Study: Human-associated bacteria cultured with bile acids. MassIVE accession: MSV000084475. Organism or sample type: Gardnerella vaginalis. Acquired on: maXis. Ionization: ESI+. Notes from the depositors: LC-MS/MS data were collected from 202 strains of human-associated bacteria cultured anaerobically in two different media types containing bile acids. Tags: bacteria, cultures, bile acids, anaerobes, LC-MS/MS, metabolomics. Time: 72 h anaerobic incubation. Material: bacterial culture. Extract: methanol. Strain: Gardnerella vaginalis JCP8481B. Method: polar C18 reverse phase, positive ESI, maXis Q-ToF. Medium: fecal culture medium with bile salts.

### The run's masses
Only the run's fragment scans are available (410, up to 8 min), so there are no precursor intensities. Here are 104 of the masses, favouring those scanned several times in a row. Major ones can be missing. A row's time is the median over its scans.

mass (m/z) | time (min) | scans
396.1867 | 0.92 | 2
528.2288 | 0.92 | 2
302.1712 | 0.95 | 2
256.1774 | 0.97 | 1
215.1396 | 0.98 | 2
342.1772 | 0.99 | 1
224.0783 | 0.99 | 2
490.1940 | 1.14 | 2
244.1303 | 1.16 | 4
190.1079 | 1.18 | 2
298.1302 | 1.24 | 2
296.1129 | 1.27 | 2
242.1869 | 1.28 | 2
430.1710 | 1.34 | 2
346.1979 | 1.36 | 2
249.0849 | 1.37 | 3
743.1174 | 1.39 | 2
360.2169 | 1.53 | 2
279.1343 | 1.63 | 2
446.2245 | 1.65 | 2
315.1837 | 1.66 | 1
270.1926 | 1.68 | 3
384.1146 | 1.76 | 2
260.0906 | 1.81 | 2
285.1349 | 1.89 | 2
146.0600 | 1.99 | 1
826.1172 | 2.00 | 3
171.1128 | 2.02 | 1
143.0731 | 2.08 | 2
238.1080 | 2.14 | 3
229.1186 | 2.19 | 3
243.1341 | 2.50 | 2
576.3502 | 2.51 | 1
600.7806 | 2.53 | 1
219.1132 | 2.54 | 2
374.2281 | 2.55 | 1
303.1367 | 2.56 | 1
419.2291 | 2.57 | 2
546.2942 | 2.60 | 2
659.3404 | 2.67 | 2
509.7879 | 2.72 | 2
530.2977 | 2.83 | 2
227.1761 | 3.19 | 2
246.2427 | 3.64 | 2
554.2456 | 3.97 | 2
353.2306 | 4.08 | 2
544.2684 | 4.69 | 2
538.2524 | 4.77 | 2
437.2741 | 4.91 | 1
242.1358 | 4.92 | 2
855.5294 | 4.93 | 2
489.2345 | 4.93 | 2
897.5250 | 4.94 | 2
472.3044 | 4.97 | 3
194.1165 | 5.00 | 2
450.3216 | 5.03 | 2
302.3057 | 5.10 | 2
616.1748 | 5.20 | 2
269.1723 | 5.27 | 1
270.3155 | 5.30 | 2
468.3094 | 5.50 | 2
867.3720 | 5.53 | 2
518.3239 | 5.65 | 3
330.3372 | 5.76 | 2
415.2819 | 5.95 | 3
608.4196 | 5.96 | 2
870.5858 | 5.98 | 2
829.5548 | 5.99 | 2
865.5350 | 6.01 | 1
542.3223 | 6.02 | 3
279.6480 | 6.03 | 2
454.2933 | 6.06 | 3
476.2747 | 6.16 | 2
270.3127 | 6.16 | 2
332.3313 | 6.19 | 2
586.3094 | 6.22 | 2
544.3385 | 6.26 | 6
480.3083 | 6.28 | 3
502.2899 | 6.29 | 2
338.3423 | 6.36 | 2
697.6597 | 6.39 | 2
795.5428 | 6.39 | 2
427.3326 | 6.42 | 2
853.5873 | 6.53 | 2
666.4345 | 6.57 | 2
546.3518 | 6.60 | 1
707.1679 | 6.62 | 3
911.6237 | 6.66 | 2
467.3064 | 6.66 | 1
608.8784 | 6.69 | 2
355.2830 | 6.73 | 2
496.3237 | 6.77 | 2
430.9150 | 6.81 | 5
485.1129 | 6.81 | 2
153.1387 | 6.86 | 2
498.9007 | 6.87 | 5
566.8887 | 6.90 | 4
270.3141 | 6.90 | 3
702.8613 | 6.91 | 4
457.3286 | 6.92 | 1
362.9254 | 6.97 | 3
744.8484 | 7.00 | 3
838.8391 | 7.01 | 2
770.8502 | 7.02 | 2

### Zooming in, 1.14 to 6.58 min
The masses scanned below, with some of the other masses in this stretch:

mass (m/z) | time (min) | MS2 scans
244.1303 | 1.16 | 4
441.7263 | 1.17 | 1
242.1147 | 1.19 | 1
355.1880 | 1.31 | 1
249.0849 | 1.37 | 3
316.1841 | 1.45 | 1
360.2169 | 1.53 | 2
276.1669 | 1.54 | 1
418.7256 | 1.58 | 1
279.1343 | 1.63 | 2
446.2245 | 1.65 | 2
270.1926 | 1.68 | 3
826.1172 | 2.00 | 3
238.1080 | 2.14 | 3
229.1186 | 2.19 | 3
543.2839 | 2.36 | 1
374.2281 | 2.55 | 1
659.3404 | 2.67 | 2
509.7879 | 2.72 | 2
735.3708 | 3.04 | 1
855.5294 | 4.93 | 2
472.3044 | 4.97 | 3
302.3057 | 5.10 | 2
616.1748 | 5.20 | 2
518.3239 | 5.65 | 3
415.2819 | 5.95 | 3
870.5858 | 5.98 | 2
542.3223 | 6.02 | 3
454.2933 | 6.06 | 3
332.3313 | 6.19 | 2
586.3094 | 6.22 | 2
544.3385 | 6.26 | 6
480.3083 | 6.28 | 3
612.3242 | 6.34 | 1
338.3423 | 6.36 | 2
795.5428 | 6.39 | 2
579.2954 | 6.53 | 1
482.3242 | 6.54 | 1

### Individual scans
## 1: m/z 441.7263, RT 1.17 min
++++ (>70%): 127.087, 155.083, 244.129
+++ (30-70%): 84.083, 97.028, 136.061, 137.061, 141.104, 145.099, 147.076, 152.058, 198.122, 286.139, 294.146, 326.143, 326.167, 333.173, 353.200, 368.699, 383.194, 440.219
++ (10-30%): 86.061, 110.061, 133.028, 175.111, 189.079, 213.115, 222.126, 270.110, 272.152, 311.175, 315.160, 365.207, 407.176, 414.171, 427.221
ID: Low-mass fragments fit 147.076 C5H11N2O3+, 137.061 C8H9O2+, 127.087 C6H11N2O+, 86.061 C4H8NO+.

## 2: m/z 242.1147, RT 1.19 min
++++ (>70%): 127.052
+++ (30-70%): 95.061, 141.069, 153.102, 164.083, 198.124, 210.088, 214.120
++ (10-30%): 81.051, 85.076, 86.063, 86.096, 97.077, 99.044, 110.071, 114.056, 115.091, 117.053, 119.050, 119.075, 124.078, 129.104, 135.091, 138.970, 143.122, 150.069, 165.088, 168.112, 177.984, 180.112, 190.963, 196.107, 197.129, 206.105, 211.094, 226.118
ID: Mass differences fit CO to 214.120, CH4O to 210.088. Low-mass fragments fit 168.112 C8H14N3O+, 135.091 C8H11N2+, 97.077 C5H9N2+, 95.061 C5H7N2+, 86.096 C5H12N+, 85.076 C4H9N2+. Candidate ion formulas, none certain: C8H21NO5P+ 0.09.

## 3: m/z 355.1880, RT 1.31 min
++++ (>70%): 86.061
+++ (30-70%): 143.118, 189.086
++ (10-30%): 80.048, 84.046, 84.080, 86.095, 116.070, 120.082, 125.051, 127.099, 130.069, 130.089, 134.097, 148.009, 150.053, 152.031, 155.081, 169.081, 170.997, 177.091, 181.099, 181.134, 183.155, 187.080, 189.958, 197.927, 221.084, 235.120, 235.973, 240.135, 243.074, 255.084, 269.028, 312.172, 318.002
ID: Low-mass fragments fit 143.118 C7H15N2O+, 134.097 C9H12N+, 116.070 C5H10NO2+, 86.095 C5H12N+, 86.061 C4H8NO+, 84.080 C5H10N+. Possible markers: 86.095 (leucine or isoleucine immonium), 84.080 (lysine or pipecolate immonium).

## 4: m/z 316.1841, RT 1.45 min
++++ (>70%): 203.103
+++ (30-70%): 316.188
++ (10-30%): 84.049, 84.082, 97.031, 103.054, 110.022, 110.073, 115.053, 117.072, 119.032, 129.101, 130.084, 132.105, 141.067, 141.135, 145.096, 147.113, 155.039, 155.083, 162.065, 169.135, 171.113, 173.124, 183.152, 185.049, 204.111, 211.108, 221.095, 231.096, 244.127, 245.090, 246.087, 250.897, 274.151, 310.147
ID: Low-mass fragments fit 147.113 C6H15N2O2+, 103.054 C8H7+.

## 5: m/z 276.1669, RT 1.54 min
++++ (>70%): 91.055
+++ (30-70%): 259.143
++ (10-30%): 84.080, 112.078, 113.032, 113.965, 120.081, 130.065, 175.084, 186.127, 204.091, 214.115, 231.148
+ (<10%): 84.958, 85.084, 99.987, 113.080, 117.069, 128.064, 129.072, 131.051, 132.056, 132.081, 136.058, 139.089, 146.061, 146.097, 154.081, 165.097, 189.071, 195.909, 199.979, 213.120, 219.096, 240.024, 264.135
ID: Low-mass fragments fit 120.081 C8H10N+. Possible markers: 120.081 (phenylalanine immonium).

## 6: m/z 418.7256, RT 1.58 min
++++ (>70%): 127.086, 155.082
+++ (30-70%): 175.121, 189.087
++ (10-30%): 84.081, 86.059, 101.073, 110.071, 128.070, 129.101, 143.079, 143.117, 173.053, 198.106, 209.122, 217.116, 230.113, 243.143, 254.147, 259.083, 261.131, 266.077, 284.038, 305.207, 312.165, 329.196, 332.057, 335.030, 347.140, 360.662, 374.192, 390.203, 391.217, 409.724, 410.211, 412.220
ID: Low-mass fragments fit 110.071 C5H8N3+, 84.081 C5H10N+. Possible markers: 110.071 (histidine immonium), 84.081 (lysine or pipecolate immonium).

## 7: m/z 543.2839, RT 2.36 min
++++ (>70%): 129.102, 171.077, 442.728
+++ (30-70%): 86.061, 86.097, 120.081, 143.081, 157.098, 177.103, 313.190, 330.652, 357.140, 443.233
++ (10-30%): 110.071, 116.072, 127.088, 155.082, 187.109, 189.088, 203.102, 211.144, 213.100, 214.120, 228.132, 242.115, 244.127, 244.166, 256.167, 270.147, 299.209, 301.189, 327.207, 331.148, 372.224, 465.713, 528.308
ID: Low-mass fragments fit 143.081 C6H11N2O2+, 120.081 C8H10N+, 110.071 C5H8N3+, 86.097 C5H12N+, 86.061 C4H8NO+. Possible markers: 120.081 (phenylalanine immonium), 86.097 (leucine or isoleucine immonium).

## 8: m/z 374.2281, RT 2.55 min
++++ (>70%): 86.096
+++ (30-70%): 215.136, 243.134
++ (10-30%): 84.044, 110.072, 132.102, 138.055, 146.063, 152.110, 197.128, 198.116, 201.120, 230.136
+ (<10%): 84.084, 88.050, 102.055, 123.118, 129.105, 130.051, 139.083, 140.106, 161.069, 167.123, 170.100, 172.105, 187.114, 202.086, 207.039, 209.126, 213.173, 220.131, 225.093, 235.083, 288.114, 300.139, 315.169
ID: Ion formula probably C17H32N3O6+. Estimated probability 0.56.
Annotated peaks:
  84.044: C4H6NO+
  86.096: C5H12N+
  102.055: C4H8NO2+
  110.072: C5H8N3+
  123.118: C9H15+
  130.051: C5H8NO3+
  132.102: C6H14NO2+
  138.055: C7H8NO2+
  140.106: C8H14NO+
  197.128: C10H17N2O2+
  198.116: C13H14N2+•
  202.086: C12H12NO2+
  243.134: C11H19N2O4+
Chance of each structure for C17H31N3O6 [M+H]+:
  Ile-Glu-Ile, CCC(C)C(N)C(=O)NC(CCC(=O)O)C(=O)NC(C(=O)O)C(C)CC (0.05)
  CC(C)CC(NC(=O)C(CC(C)C)NC(=O)CCC(N)C(=O)O)C(=O)O (0.05)
  Leu-Glu-Ile, CCC(C)C(NC(=O)C(CCC(=O)O)NC(=O)C(N)CC(C)C)C(=O)O (0.05)
  Glu-Ile-Leu, CCC(C)C(NC(=O)C(N)CCC(=O)O)C(=O)NC(CC(C)C)C(=O)O (0.04)
  Leu-Glu-Leu, CC(C)CC(N)C(=O)NC(CCC(=O)O)C(=O)NC(CC(C)C)C(=O)O (0.04)
  other (0.77)

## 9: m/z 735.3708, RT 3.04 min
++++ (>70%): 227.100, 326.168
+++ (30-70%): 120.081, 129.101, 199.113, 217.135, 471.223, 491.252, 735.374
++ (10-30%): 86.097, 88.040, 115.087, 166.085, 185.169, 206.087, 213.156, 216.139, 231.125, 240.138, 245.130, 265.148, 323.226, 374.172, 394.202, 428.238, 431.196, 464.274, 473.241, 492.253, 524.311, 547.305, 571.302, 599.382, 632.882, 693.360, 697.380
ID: Mass differences fit C2H2O to 693.360. Low-mass fragments fit 120.081 C8H10N+, 115.087 C5H11N2O+, 86.097 C5H12N+. Possible markers: 120.081 (phenylalanine immonium), 86.097 (leucine or isoleucine immonium).

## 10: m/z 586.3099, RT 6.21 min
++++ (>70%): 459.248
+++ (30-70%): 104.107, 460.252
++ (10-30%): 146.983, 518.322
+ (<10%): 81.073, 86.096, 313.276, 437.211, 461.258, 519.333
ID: Low-mass fragments fit 104.107 C5H14NO+, 86.096 C5H12N+. Possible markers: 104.107 (choline).

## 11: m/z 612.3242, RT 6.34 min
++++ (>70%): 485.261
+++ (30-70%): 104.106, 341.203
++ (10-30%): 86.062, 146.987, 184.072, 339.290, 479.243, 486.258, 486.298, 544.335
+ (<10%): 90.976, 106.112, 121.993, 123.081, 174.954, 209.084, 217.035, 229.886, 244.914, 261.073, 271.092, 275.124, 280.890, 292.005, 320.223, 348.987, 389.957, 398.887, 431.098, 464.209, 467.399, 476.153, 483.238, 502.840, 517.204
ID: Low-mass fragments fit 123.081 C8H11O+, 104.106 C5H14NO+. Possible markers: 104.106 (choline).

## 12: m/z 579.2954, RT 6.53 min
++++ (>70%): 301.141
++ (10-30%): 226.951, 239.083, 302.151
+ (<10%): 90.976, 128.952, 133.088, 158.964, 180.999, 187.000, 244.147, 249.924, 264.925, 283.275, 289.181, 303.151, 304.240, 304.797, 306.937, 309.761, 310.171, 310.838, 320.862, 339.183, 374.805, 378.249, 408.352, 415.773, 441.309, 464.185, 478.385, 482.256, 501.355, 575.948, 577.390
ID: Ion formula probably C32H44NaO8+. This scan alone may not settle the call. Estimated probability 0.81.
Annotated peaks:
  289.181: C18H25O3+
  301.141: C16H22NaO4+
  302.151: C18H22O4+•

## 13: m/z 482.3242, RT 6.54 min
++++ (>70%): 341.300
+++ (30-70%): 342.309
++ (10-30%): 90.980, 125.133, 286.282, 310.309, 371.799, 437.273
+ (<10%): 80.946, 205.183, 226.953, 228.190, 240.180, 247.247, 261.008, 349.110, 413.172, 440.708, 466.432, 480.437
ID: The ion is C23H49NO7P+. Another ion of the same compound would help confirm this.

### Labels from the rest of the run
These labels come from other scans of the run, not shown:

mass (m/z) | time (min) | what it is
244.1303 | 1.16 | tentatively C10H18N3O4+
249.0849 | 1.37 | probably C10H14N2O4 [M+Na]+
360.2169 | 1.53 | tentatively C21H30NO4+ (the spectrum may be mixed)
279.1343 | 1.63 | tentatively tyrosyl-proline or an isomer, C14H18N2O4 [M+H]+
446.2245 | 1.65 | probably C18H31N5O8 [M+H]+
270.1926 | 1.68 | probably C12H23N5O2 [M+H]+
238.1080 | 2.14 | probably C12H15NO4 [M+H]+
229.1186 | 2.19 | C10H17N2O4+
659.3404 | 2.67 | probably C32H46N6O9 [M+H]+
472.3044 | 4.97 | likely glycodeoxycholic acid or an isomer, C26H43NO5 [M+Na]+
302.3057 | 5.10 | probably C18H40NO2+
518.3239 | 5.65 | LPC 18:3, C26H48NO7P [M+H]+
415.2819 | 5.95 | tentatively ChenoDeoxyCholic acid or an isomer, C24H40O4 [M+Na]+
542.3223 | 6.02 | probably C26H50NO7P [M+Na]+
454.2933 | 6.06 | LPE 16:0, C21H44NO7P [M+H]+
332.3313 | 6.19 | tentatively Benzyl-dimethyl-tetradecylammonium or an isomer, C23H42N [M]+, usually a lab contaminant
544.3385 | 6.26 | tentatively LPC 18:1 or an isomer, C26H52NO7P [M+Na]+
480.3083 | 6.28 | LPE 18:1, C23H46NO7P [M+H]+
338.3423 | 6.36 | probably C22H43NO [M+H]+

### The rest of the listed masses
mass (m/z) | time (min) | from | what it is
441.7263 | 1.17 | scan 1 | unknown
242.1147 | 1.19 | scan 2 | unknown
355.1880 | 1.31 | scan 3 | unknown
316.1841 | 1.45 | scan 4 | unknown
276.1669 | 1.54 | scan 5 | unknown
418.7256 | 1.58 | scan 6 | unknown
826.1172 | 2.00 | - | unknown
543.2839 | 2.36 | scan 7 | unknown
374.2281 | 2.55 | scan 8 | tentatively C17H32N3O6+
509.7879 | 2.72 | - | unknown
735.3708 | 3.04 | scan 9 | unknown
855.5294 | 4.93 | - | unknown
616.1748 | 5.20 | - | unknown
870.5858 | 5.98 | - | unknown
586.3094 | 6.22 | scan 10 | unknown
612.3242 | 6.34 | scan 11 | unknown
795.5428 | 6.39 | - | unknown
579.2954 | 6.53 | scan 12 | tentatively C32H44NaO8+
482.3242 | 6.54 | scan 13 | probably C23H49NO7P+